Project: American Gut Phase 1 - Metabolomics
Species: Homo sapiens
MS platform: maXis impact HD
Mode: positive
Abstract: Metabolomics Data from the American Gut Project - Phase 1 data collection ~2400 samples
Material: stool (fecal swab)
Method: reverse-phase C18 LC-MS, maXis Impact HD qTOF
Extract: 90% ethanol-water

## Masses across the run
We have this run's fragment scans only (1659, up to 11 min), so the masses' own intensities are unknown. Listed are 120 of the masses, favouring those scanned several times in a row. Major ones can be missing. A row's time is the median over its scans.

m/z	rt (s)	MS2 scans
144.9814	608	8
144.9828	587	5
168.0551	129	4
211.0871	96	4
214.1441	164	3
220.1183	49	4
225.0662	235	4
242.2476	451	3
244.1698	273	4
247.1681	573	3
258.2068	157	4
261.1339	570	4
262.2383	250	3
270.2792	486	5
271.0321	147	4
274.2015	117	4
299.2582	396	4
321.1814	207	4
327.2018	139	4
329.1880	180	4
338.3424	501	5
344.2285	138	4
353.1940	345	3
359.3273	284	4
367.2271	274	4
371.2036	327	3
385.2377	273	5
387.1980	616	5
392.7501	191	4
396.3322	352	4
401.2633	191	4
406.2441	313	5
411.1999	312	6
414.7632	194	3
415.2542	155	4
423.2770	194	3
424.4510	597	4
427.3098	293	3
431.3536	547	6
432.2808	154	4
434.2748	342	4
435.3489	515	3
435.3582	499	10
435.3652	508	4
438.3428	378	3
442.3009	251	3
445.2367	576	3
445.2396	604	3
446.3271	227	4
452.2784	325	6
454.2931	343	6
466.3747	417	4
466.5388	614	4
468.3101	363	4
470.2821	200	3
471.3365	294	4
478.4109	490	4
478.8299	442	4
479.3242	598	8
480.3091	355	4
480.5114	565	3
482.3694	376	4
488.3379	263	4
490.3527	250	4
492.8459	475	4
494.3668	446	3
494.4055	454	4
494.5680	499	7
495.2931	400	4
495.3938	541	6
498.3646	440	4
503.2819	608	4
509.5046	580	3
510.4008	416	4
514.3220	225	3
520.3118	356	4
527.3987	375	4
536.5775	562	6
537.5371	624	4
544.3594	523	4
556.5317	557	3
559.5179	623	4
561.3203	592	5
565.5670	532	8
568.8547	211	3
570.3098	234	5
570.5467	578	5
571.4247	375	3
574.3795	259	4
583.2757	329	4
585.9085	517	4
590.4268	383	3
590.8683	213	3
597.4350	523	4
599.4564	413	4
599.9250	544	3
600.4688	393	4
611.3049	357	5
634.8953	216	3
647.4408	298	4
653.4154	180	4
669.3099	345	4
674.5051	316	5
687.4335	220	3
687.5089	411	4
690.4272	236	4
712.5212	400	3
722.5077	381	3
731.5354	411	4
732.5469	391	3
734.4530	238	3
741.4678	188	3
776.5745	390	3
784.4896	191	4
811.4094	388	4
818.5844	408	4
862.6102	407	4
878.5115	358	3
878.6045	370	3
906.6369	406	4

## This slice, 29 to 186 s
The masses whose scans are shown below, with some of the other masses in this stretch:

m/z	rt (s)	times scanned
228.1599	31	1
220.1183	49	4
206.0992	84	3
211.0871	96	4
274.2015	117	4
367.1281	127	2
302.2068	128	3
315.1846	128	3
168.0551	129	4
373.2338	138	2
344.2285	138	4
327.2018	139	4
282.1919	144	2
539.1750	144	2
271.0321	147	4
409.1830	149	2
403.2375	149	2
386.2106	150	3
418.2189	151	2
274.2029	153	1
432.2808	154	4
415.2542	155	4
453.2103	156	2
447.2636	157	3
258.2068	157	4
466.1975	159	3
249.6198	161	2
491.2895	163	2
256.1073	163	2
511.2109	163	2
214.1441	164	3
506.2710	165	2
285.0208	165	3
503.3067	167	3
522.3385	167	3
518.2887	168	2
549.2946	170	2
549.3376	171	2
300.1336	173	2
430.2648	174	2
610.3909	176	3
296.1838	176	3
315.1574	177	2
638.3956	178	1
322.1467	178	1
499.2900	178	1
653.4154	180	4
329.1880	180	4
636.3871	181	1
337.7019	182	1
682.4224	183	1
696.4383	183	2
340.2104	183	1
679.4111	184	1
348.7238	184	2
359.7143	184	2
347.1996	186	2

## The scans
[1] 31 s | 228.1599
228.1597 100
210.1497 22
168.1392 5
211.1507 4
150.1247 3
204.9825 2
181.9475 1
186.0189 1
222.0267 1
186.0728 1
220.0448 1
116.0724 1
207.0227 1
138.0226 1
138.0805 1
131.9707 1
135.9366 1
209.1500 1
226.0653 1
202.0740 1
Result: Tentative composition C12H22NO3+. (p = 0.64).
Peaks:
228.1597: C12H22NO3+ (precursor)
210.1497: C12H20NO2+ (H2O lost)

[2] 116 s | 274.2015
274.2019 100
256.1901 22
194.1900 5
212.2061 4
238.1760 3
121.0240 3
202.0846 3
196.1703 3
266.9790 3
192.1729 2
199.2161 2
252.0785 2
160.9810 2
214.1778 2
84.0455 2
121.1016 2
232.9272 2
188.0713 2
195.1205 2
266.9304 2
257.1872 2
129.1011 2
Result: Ion formula C14H28NO4+; adduct and structure open. (p = 0.94).
Peaks:
274.2019: C14H28NO4+ (precursor)
256.1901: C14H26NO3+ (H2O lost)
196.1703: C12H22NO+ (C2H6O3 lost)
194.1900: C13H24N+ (CH4O4 lost)
121.1016: C9H13+

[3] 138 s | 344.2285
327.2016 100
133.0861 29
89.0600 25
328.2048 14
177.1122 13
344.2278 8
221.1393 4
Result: heptaethylene glycol, OCCOCCOCCOCCOCCOCCOCCO; C14H30O8, [M+NH4]+. No standard was run. (p = 0.97). Class: Organooxygen compounds.
Peaks:
344.2278: C14H34NO8+ (precursor)
327.2016: C14H31O8+ (NH3 lost)
177.1122: C8H17O4+ (*CCOCCOCCOCCO)
89.0600: C4H9O2+ (*CCOCCO)
Possible structures for C14H30O8 [M+NH4]+ (probability):
heptaethylene glycol, OCCOCCOCCOCCOCCOCCOCCO, p=0.97
something else, p=0.03

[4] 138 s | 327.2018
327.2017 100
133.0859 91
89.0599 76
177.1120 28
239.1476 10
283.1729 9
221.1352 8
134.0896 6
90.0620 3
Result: Appears at about the same time as scan 3, and the two masses fit one molecule, C14H30O8, as [M+NH4]+ there and [M+H]+ here. So this ion is probably C14H31O8+.
Peaks:
327.2017: C14H31O8+ (precursor)
283.1729: C12H27O7+ (C2H4O lost)
239.1476: C10H23O6+ (C4H8O2 lost)
177.1120: C8H17O4+
89.0599: C4H9O2+

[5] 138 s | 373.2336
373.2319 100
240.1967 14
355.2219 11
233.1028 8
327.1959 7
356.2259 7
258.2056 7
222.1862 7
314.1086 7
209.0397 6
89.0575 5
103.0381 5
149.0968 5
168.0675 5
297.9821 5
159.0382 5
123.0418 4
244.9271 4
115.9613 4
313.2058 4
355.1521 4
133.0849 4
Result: Neutral losses: H2O to 355.2219. Candidate ion formulas, none certain: C18H33N2O6+ 0.63. The first would be C18H32N2O6 as [M+H]+. Assuming C18H33N2O6+: fragments: 355.2219 C18H31N2O5+, 258.2056 C14H28NO3+, 240.1967 C14H26NO2+, 233.1028 C10H17O6+, 103.0381 C4H7O3+. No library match.

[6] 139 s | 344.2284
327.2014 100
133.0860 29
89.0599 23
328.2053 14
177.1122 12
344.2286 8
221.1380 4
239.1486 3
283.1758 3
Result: heptaethylene glycol, OCCOCCOCCOCCOCCOCCOCCO; C14H30O8, [M+NH4]+. No standard was run. (p = 0.97). Class: Organooxygen compounds.
Peaks:
344.2286: C14H34NO8+ (precursor)
327.2014: C14H31O8+ (NH3 lost)
177.1122: C8H17O4+ (*CCOCCOCCOCCO)
89.0599: C4H9O2+ (*CCOCCO)
Possible structures for C14H30O8 [M+NH4]+ (probability):
heptaethylene glycol, OCCOCCOCCOCCOCCOCCOCCO, p=0.97
something else, p=0.03

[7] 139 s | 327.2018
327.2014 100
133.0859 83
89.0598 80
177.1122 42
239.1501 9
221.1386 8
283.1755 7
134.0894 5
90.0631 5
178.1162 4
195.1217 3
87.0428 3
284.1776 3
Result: Appears at about the same time as scan 3, and together they fit one molecule, C14H30O8, as [M+NH4]+ there and [M+H]+ here. The ion is then C14H31O8+.
Peaks:
327.2014: C14H31O8+ (precursor)
283.1755: C12H27O7+ (C2H4O lost)
221.1386: C10H21O5+
177.1122: C8H17O4+
89.0598: C4H9O2+

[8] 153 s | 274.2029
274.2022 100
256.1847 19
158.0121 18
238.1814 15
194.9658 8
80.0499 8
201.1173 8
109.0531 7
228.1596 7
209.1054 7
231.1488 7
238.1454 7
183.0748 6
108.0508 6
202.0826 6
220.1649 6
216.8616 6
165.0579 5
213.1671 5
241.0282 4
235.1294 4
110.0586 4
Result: Tentative composition C14H28NO4+. A better scan would help confirm this.

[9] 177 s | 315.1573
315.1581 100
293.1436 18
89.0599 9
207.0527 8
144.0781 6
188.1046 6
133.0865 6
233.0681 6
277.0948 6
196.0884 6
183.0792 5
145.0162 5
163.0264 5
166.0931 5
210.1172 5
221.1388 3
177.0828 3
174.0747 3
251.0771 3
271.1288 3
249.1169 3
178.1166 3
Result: Tentative composition C19H23O4+. A better scan would help confirm this.

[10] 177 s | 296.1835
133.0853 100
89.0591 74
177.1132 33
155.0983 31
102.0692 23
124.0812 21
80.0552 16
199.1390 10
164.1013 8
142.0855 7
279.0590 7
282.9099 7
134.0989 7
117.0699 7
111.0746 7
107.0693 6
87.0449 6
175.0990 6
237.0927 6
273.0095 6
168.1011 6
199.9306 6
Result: By mass alone: 107.0693 C4H11O3+, 89.0591 C4H9O2+, 87.0449 C4H7O2+. Formula: undetermined. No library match.

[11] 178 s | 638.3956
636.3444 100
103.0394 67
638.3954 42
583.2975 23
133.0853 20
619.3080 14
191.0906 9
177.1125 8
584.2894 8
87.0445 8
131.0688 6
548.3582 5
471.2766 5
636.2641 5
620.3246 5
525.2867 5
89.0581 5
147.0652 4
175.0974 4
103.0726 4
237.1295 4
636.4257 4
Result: Tentative composition C27H60NO15+. A better scan would help confirm this.

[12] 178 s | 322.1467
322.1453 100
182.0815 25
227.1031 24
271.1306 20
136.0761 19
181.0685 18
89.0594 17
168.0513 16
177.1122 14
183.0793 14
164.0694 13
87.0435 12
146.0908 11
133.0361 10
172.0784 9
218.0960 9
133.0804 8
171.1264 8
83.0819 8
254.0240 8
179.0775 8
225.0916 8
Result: By mass alone: 136.0761 C8H10NO+, 89.0594 C4H9O2+, 87.0435 C4H7O2+. Formula: undetermined. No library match.

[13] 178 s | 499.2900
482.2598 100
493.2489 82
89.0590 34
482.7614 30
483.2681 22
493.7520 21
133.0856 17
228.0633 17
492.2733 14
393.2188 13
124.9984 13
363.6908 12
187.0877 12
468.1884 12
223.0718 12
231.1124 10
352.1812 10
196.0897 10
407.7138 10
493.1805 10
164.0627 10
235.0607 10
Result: By mass alone: 89.0590 C4H9O2+. Formula: undetermined. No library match.

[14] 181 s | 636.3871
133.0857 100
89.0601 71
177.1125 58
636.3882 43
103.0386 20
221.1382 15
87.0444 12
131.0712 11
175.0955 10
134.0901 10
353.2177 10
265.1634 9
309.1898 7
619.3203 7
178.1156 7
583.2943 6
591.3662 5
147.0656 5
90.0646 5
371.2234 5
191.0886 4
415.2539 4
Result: By mass alone: 103.0386 C4H7O3+, 89.0601 C4H9O2+, 87.0444 C4H7O2+. Formula: undetermined. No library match.

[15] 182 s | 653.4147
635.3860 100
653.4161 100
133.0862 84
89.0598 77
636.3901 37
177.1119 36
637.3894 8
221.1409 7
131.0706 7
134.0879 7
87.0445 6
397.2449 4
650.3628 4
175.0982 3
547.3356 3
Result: By mass alone: 131.0706 C6H11O3+, 89.0598 C4H9O2+, 87.0445 C4H7O2+. Formula: undetermined. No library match.

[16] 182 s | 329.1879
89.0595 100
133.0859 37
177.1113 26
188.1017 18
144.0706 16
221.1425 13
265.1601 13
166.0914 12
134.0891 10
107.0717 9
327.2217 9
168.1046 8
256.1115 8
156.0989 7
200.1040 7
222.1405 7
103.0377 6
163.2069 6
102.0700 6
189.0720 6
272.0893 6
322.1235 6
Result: By mass alone: 89.0595 C4H9O2+. Formula: undetermined. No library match.

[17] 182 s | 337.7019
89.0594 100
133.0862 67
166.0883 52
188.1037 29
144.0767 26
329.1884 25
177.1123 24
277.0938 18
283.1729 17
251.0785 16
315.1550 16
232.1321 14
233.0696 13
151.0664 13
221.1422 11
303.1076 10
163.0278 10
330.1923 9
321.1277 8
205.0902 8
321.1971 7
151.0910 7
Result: By mass alone: 89.0594 C4H9O2+. Formula: undetermined. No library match.

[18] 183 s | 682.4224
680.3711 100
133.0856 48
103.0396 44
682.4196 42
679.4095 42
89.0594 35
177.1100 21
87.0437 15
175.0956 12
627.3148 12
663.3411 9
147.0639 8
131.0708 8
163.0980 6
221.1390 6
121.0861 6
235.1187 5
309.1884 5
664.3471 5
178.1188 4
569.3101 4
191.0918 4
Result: Ion C29H64NO16+, likely [M+NH4]+ of C29H60O16; structure open.

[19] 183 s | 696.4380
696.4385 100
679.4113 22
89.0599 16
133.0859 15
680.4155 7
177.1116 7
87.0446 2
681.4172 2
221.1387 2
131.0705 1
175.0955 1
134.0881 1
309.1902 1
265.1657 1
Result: [M+NH4]+ of C30H62O16, probably HO-PEG15-OH, OCCOCCOCCOCCOCCOCCOCCOCCOCCOCCOCCOCCOCCOCCOCCO. (p = 0.76). Class: Organooxygen compounds.
Peaks:
696.4385: C30H66NO16+ (precursor)
679.4113: C30H63O16+ (NH3 lost)
221.1387: C10H21O5+ (*CCOCCOCCOCCOCCO)
177.1116: C8H17O4+ (*CCOCCOCCOCCO)
175.0955: C8H15O4+
131.0705: C6H11O3+
89.0599: C4H9O2+ (*CCOCCO)
87.0446: C4H7O2+
Possible structures for C30H62O16 [M+NH4]+ (probability):
HO-PEG15-OH, OCCOCCOCCOCCOCCOCCOCCOCCOCCOCCOCCOCCOCCOCCOCCO, p=0.76
something else, p=0.24

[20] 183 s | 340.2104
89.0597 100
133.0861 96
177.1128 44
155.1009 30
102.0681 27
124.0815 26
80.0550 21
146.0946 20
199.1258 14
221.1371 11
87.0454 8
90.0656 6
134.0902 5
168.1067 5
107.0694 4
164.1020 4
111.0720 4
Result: By mass alone: 89.0597 C4H9O2+. Candidate ion formulas, none certain: C18H30NO5+ 0.30. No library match.

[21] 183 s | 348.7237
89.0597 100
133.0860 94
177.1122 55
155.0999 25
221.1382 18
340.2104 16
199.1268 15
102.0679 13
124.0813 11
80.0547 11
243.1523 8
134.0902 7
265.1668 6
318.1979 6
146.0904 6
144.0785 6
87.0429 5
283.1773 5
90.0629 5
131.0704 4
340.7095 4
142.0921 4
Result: By mass alone: 89.0597 C4H9O2+, 87.0429 C4H7O2+. Formula: undetermined. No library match.

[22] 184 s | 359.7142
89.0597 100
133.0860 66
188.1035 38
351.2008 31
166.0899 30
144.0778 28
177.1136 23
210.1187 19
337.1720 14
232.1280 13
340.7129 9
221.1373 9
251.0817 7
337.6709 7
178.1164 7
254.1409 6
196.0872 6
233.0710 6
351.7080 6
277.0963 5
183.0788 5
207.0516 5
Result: By mass alone: 89.0597 C4H9O2+. Formula: undetermined. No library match.

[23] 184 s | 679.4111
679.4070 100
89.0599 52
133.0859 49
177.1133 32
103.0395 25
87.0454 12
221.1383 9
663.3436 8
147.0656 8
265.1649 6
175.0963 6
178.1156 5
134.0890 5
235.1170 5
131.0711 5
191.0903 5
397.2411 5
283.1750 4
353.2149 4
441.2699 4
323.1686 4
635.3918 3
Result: Elutes with scan 19, and together they fit one molecule, C30H62O16, as [M+NH4]+ there and [M+H]+ here. [M+H]+ of C30H62O16; best candidate, uncertain: HO-PEG15-OH, OCCOCCOCCOCCOCCOCCOCCOCCOCCOCCOCCOCCOCCOCCOCCO. (p = 0.67). Class: Organooxygen compounds.
Peaks:
679.4070: C30H63O16+ (precursor)
441.2699: C20H41O10+
397.2411: C18H37O9+
353.2149: C16H33O8+
323.1686: C14H27O8+
283.1750: C12H27O7+
265.1649: C12H25O6+
235.1170: C10H19O6+
221.1383: C10H21O5+
191.0903: C8H15O5+
175.0963: C8H15O4+
147.0656: C6H11O4+
103.0395: C4H7O3+
89.0599: C4H9O2+
Possible structures for C30H62O16 [M+H]+ (probability):
HO-PEG15-OH, OCCOCCOCCOCCOCCOCCOCCOCCOCCOCCOCCOCCOCCOCCOCCO, p=0.67
something else, p=0.33

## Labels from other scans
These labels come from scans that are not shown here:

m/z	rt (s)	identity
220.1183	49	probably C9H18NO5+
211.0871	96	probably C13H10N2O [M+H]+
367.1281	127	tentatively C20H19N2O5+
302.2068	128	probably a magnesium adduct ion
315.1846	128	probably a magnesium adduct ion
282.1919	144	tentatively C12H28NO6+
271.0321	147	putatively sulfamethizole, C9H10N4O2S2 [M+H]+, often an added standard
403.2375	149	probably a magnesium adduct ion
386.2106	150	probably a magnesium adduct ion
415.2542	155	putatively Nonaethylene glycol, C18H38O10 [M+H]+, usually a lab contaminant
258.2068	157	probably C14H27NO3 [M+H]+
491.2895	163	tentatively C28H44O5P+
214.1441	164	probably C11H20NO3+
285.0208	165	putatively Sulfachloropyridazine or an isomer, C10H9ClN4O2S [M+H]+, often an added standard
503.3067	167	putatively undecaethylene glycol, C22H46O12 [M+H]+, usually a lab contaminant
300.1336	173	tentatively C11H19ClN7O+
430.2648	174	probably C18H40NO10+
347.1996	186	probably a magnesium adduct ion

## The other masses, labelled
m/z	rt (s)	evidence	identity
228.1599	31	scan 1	tentatively C12H22NO3+
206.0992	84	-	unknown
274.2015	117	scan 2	C14H28NO4+
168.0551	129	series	probably a PEG-type polymer or detergent, one of a series 44.026 Da apart in neutral mass
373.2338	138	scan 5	unknown
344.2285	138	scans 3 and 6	heptaethylene glycol, C14H30O8 [M+NH4]+, usually a lab contaminant
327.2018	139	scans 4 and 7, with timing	probably [M+H]+ of the molecule that gives 344.2285 (heptaethylene glycol), usually a lab contaminant
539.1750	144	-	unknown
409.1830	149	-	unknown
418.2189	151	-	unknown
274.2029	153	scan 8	tentatively C14H28NO4+
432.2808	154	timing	probably [M+NH4]+ of the molecule that gives 415.2542 (putatively Nonaethylene glycol), usually a lab contaminant
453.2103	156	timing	probably [M+K]+ of the molecule that gives 415.2542 (putatively Nonaethylene glycol), usually a lab contaminant
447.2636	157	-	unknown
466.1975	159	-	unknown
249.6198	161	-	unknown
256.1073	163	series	probably a PEG-type polymer or detergent, one of a series 44.026 Da apart in neutral mass
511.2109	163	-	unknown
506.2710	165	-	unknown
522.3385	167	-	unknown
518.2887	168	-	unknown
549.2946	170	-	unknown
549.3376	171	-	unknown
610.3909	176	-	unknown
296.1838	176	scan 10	unknown
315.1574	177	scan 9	tentatively C19H23O4+
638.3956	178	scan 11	tentatively C27H60NO15+
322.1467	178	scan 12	unknown
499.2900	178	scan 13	unknown
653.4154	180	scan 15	unknown
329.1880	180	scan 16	unknown
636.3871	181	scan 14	unknown
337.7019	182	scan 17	unknown
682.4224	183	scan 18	probably C29H60O16 [M+NH4]+
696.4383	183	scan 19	likely HO-PEG15-OH, C30H62O16 [M+NH4]+, usually a lab contaminant
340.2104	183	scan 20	unknown
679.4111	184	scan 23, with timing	probably [M+H]+ of the molecule that gives 696.4383 (likely HO-PEG15-OH), usually a lab contaminant
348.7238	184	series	probably a PEG-type polymer or detergent, one of a series 44.026 Da apart in neutral mass
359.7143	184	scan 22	unknown

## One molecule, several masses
- At 138 s, 2 masses probably come from one molecule, heptaethylene glycol (C14H30O8), usually a lab contaminant: 344.2285 [M+NH4]+ and 327.2018 [M+H]+.
- At 155 s, 3 masses probably come from one molecule, putatively Nonaethylene glycol (C18H38O10), usually a lab contaminant: 415.2542 [M+H]+, 432.2808 [M+NH4]+ and 453.2103 [M+K]+.
- At 183 s, 2 masses probably come from one molecule, likely HO-PEG15-OH (C30H62O16), usually a lab contaminant: 696.4383 [M+NH4]+ and 679.4111 [M+H]+.